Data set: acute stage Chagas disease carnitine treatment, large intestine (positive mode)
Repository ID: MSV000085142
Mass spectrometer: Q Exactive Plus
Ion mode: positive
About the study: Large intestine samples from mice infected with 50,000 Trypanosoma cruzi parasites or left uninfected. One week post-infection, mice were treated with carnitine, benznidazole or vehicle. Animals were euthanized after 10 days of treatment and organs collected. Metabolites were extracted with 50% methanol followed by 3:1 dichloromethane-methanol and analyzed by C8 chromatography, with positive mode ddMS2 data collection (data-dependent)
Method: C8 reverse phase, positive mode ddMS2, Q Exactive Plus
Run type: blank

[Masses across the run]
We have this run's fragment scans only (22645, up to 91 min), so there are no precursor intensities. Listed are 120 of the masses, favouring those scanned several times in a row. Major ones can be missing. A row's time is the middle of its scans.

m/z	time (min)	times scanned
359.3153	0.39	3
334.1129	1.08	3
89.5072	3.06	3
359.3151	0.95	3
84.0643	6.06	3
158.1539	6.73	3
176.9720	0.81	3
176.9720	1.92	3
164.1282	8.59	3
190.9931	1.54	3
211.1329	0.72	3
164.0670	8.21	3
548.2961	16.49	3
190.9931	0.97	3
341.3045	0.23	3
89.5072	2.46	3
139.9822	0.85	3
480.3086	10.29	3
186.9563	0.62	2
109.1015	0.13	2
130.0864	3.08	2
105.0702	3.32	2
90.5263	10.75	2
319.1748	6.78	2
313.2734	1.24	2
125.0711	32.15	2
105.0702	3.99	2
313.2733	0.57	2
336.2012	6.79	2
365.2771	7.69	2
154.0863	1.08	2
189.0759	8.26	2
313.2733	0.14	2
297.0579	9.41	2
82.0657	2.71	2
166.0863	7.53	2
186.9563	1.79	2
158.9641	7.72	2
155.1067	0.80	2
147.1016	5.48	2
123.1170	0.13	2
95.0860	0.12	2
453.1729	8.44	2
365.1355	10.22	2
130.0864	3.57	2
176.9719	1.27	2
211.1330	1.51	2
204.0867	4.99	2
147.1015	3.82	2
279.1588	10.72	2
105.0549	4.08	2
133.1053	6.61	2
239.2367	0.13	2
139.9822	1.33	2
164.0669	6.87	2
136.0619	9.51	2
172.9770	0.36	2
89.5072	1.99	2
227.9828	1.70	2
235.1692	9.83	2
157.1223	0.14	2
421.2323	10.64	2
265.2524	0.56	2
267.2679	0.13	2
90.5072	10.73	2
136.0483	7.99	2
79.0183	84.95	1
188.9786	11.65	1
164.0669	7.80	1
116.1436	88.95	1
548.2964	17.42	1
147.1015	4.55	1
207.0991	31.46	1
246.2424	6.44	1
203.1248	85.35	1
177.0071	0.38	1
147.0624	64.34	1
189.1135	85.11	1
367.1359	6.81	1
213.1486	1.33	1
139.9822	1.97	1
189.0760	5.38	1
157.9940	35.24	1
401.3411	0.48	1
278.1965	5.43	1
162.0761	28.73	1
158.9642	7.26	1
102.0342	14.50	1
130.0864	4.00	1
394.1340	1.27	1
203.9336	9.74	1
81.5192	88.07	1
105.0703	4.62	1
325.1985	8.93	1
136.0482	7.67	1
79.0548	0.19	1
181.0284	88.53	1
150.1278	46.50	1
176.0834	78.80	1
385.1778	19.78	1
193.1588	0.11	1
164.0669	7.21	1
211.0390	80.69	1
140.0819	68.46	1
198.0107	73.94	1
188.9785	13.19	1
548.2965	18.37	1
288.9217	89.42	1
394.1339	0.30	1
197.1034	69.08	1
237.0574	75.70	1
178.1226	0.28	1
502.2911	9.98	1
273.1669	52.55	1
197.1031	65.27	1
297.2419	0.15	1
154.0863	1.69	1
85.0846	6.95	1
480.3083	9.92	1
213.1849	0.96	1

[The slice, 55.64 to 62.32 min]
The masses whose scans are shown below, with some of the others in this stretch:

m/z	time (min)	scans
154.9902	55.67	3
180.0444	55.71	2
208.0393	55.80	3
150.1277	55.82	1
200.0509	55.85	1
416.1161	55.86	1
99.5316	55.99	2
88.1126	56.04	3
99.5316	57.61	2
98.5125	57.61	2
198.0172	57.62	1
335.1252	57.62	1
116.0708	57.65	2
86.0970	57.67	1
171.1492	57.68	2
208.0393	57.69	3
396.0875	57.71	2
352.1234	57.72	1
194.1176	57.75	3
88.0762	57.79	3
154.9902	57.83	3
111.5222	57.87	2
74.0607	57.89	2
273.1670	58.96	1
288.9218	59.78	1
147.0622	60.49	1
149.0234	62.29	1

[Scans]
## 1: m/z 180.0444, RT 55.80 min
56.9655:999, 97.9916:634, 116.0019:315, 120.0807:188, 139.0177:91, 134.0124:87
Probably not a sample metabolite as such: calcium adduct ion, CaC6H10N3O+. Confidence 0.77.

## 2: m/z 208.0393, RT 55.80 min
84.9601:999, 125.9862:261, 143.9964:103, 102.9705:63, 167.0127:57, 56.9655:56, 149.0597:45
Likely inorganic or metal-containing ion. Confidence 0.80.

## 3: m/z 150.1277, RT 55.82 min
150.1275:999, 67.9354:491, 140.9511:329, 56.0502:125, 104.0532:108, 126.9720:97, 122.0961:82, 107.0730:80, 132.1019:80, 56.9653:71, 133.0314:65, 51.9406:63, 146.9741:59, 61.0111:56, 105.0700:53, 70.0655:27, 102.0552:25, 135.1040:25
Best ion formula, uncertain: C10H16N+. The call may need more than this one scan.

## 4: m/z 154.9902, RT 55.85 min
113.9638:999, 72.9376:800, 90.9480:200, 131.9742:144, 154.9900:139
Likely inorganic or metal-containing ion. Confidence 0.80.

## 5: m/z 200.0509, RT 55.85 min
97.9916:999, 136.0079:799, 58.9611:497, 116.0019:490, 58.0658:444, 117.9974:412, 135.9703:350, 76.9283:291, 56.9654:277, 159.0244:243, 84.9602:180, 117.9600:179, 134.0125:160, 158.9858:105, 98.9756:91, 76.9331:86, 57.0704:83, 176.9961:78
No confident formula. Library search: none.

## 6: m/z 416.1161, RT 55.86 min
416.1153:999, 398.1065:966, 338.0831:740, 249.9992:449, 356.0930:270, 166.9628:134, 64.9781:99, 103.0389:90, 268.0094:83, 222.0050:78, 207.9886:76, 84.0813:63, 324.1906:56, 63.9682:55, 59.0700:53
Mass differences fit H2O to 398.1065. Fragments with one fitting formula: 103.0389 C4H7O3+. No confident formula. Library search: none.

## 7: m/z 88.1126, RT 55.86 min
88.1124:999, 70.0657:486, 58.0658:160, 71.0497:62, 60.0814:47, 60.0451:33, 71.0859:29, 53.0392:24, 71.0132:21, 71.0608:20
Likely formula C5H13N ([M+H]+, ion C5H14N+).

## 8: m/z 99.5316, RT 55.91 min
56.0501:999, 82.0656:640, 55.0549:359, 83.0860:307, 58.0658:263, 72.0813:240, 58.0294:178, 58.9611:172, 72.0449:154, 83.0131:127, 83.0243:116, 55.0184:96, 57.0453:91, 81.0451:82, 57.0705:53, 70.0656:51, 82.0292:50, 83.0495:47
No confident formula. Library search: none.

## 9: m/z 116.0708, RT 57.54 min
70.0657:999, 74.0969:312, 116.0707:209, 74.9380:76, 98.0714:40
Likely Proline, O=C(O)C1CCCN1 or a close isomer (C5H9NO2, [M+H]+). Confidence 0.81. Class: Carboxylic acids and derivatives.
Candidates for C5H9NO2 [M+H]+, with the chance of each:
Proline, O=C(O)C1CCCN1: 0.50
2-(prop-1-enylamino)acetic acid, CC=CNCC(=O)O: 0.03
not listed: 0.47
Peaks:
70.0657 C4H8N+ (loss of CH2O2)
116.0707 precursor

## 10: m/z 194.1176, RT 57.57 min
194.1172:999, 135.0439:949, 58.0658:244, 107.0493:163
Tentatively (4-carboxyphenyl)methyl-trimethylazanium, C[N+](C)(C)Cc1ccc(C(=O)O)cc1 (C11H16NO2, [M]+). Confidence 0.58.
Candidates for C11H16NO2 [M]+, with the chance of each:
(4-carboxyphenyl)methyl-trimethylazanium, C[N+](C)(C)Cc1ccc(C(=O)O)cc1: 0.58
(3-carboxyphenyl)methyl-trimethylazanium, C[N+](C)(C)Cc1cccc(C(=O)O)c1: 0.06
not listed: 0.36
Peaks:
58.0658 C3H8N+ (loss of C8H8O2)
107.0493 C7H7O+ (loss of C4H9NO)
135.0439 C8H7O2+ (loss of C3H9N)
194.1172 precursor

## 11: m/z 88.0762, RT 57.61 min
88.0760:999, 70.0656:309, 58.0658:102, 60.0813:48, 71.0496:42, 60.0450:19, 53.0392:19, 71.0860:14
Likely formula C4H9NO ([M+H]+, ion C4H10NO+). Confidence 0.82.
Candidates for C4H9NO [M+H]+, with the chance of each:
2-methylazetidin-2-ol, CC1(O)CCN1: 0.07
3-aminobut-3-en-2-ol, C=C(N)C(C)O: 0.05
1-imino-2-methylpropan-2-ol, CC(C)(O)C=N: 0.03
not listed: 0.85
Peaks:
53.0392 C4H5+ (loss of H2O + NH3)
58.0658 C3H8N+ (loss of CH2O)
60.0450 C2H6NO+ (loss of C2H4)
60.0813 C3H10N+ (loss of CO)
70.0656 C4H8N+ (loss of H2O)
71.0496 C4H7O+ (loss of NH3)
88.0760 precursor

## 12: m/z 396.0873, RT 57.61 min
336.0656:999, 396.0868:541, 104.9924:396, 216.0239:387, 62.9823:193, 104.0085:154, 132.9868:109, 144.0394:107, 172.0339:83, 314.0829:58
Mass differences fit C2H4O2 to 336.0656, C6H12O6 to 216.0239. No confident formula. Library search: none.

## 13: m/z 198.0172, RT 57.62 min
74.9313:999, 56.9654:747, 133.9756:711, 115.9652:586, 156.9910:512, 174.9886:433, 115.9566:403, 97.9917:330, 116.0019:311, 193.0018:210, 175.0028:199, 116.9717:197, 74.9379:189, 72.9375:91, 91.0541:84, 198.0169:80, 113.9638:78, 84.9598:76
Probably not a sample metabolite as such: calcium adduct ion, CaC5H11O4Na+. Confidence 0.79.

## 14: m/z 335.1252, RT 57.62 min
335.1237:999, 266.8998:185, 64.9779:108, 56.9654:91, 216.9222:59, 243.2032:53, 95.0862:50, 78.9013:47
Composition C19H20NaO4+; not identified further. Another ion of the same compound would help confirm this.

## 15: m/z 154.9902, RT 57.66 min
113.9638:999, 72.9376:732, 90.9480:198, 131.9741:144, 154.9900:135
Likely inorganic or metal-containing ion. Confidence 0.80.

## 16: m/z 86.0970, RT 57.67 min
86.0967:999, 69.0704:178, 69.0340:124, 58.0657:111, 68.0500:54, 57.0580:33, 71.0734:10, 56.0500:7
Mass differences fit NH3 to 69.0704, C2H4 to 58.0657. No confident formula. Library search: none.

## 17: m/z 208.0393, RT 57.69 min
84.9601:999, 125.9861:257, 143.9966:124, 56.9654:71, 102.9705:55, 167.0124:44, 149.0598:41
Likely inorganic or metal-containing ion. Confidence 0.80.

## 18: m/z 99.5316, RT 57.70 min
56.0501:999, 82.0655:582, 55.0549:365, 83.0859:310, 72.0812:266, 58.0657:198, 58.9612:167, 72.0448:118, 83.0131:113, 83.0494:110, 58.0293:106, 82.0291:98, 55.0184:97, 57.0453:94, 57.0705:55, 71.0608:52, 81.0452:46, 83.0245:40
No confident formula. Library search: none.

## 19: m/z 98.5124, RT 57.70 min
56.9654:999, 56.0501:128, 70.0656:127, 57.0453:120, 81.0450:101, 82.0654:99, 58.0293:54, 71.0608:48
No confident formula. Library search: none.

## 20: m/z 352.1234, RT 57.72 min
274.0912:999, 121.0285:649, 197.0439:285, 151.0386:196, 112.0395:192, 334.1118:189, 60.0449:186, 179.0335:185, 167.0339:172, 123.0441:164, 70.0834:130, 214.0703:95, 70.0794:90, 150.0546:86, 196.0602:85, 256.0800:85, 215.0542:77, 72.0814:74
Likely formula C13H21NO10 ([M+H]+, ion C13H22NO10+). Confidence 0.93.
Candidates for C13H21NO10 [M+H]+, with the chance of each:
N-Acetyl-9-O-acetylneuraminic acid, CC(=O)NC1C(O)CC(O)(C(=O)O)OC1C(O)C(O)COC(C)=O: 0.28
CC(=O)NC1C(OC(C)=O)CC(O)(C(=O)O)OC1C(O)C(O)CO: 0.12
7-O-Acetyl-N-acetylneuraminic acid, CC(=O)NC1C(O)CC(O)(C(=O)O)OC1C(OC(C)=O)C(O)CO: 0.07
CC(=O)NC1C(O)CC(OC(C)=O)(C(=O)O)OC1C(O)C(O)CO: 0.04
CC(=O)N(C(C)=O)C1C(O)CC(O)(C(=O)O)OC1C(O)C(O)CO: 0.03
not listed: 0.46
Peaks:
60.0449 C2H6NO+
72.0814 C4H10N+
112.0395 C5H6NO2+
121.0285 C7H5O2+
123.0441 C7H7O2+
150.0546 C8H8NO2+
151.0386 C8H7O3+
167.0339 C8H7O4+
179.0335 C9H7O4+
214.0703 C9H12NO5+ (loss of C4H10O5)
215.0542 C9H11O6+ (loss of C4H11NO4)

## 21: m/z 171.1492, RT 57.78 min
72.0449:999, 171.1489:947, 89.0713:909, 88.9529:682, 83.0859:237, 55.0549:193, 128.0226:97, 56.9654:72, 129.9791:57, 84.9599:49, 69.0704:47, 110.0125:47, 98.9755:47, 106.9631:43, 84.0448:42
Tentatively 3-Cyclohexyl-1,1-dimethylurea, CN(C)C(=O)NC1CCCCC1 (C9H18N2O, [M+H]+). Confidence 0.56.
Candidates for C9H18N2O [M+H]+, with the chance of each:
3-Cyclohexyl-1,1-dimethylurea, CN(C)C(=O)NC1CCCCC1: 0.56
not listed: 0.44
Peaks:
55.0549 C4H7+ (loss of C5H12N2O)
69.0704 C5H9+ (loss of C4H10N2O)
72.0449 C3H6NO+ (loss of C6H13N)
83.0859 C6H11+ (loss of C3H8N2O)
84.0448 C4H6NO+ (loss of C5H13N)
89.0713 C3H9N2O+ (loss of C6H10)
171.1489 precursor

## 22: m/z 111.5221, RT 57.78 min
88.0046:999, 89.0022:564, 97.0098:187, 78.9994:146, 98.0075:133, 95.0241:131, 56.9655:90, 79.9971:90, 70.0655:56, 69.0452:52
No confident formula. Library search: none.

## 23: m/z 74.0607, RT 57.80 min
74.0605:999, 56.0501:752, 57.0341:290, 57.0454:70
Best ion formula, uncertain: C3H8NO+. Confidence 0.89.
Candidates for C3H7NO [M+H]+, with the chance of each:
2-aminoprop-2-en-1-ol, C=C(N)CO: 0.15
N-Methylacetamide, CNC(C)=O: 0.11
Propanamide, CCC(N)=O: 0.09
3-aminoprop-2-en-1-ol, NC=CCO: 0.08
Aminoacetone, CC(=O)CN: 0.07
not listed: 0.50
Peaks:
56.0501 C3H6N+ (loss of H2O)
57.0341 C3H5O+ (loss of NH3)
74.0605 precursor

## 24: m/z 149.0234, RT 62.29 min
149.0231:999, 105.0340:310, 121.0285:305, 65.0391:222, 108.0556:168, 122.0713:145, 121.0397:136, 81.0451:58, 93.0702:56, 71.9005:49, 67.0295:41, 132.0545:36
Composition C8H5O3+; not identified further. Confidence 1.00.
Peaks:
65.0391 C5H5+ (loss of C3O3)
105.0340 C7H5O+ (loss of CO2)
121.0285 C7H5O2+ (loss of CO)
149.0231 precursor

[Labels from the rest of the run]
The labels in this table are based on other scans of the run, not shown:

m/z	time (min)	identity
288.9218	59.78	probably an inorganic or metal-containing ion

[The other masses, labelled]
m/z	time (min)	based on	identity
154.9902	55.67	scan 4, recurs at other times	probably an inorganic or metal-containing ion (perhaps background, or a peak's tail)
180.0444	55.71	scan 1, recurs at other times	probably a calcium adduct ion (perhaps background, or a peak's tail)
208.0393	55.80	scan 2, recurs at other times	probably an inorganic or metal-containing ion (perhaps background, or a peak's tail)
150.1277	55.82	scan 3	tentatively C10H16N+
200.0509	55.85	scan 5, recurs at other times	unknown (perhaps background, or a peak's tail)
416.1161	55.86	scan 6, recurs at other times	unknown (perhaps background, or a peak's tail)
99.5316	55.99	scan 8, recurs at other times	unknown (perhaps background, or a peak's tail)
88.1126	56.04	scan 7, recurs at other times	probably C5H13N [M+H]+ (perhaps background, or a peak's tail)
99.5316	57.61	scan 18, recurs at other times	unknown (perhaps background, or a peak's tail)
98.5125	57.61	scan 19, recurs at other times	unknown (perhaps background, or a peak's tail)
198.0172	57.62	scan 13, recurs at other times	probably a calcium adduct ion (perhaps background, or a peak's tail)
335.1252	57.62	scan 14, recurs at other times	probably C19H20NaO4+ (perhaps background, or a peak's tail)
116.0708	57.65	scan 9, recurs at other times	likely Proline or an isomer, C5H9NO2 [M+H]+ (perhaps background, or a peak's tail)
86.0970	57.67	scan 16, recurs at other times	unknown (perhaps background, or a peak's tail)
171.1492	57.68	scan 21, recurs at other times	tentatively 3-Cyclohexyl-1,1-dimethylurea, C9H18N2O [M+H]+ (perhaps background, or a peak's tail)
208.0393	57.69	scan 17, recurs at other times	probably an inorganic or metal-containing ion (perhaps background, or a peak's tail)
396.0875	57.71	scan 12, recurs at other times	unknown (perhaps background, or a peak's tail)
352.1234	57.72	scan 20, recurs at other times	probably C13H21NO10 [M+H]+ (perhaps background, or a peak's tail)
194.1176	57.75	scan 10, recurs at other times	tentatively (4-carboxyphenyl)methyl-trimethylazanium, C11H16NO2 [M]+, usually a lab contaminant (perhaps background, or a peak's tail)
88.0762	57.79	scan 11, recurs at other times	probably C4H9NO [M+H]+ (perhaps background, or a peak's tail)
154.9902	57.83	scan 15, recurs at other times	probably an inorganic or metal-containing ion (perhaps background, or a peak's tail)
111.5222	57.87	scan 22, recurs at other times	unknown (perhaps background, or a peak's tail)
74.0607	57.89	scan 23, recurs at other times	tentatively C3H8NO+ (perhaps background, or a peak's tail)
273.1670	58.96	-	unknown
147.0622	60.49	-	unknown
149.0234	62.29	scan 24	C8H5O3+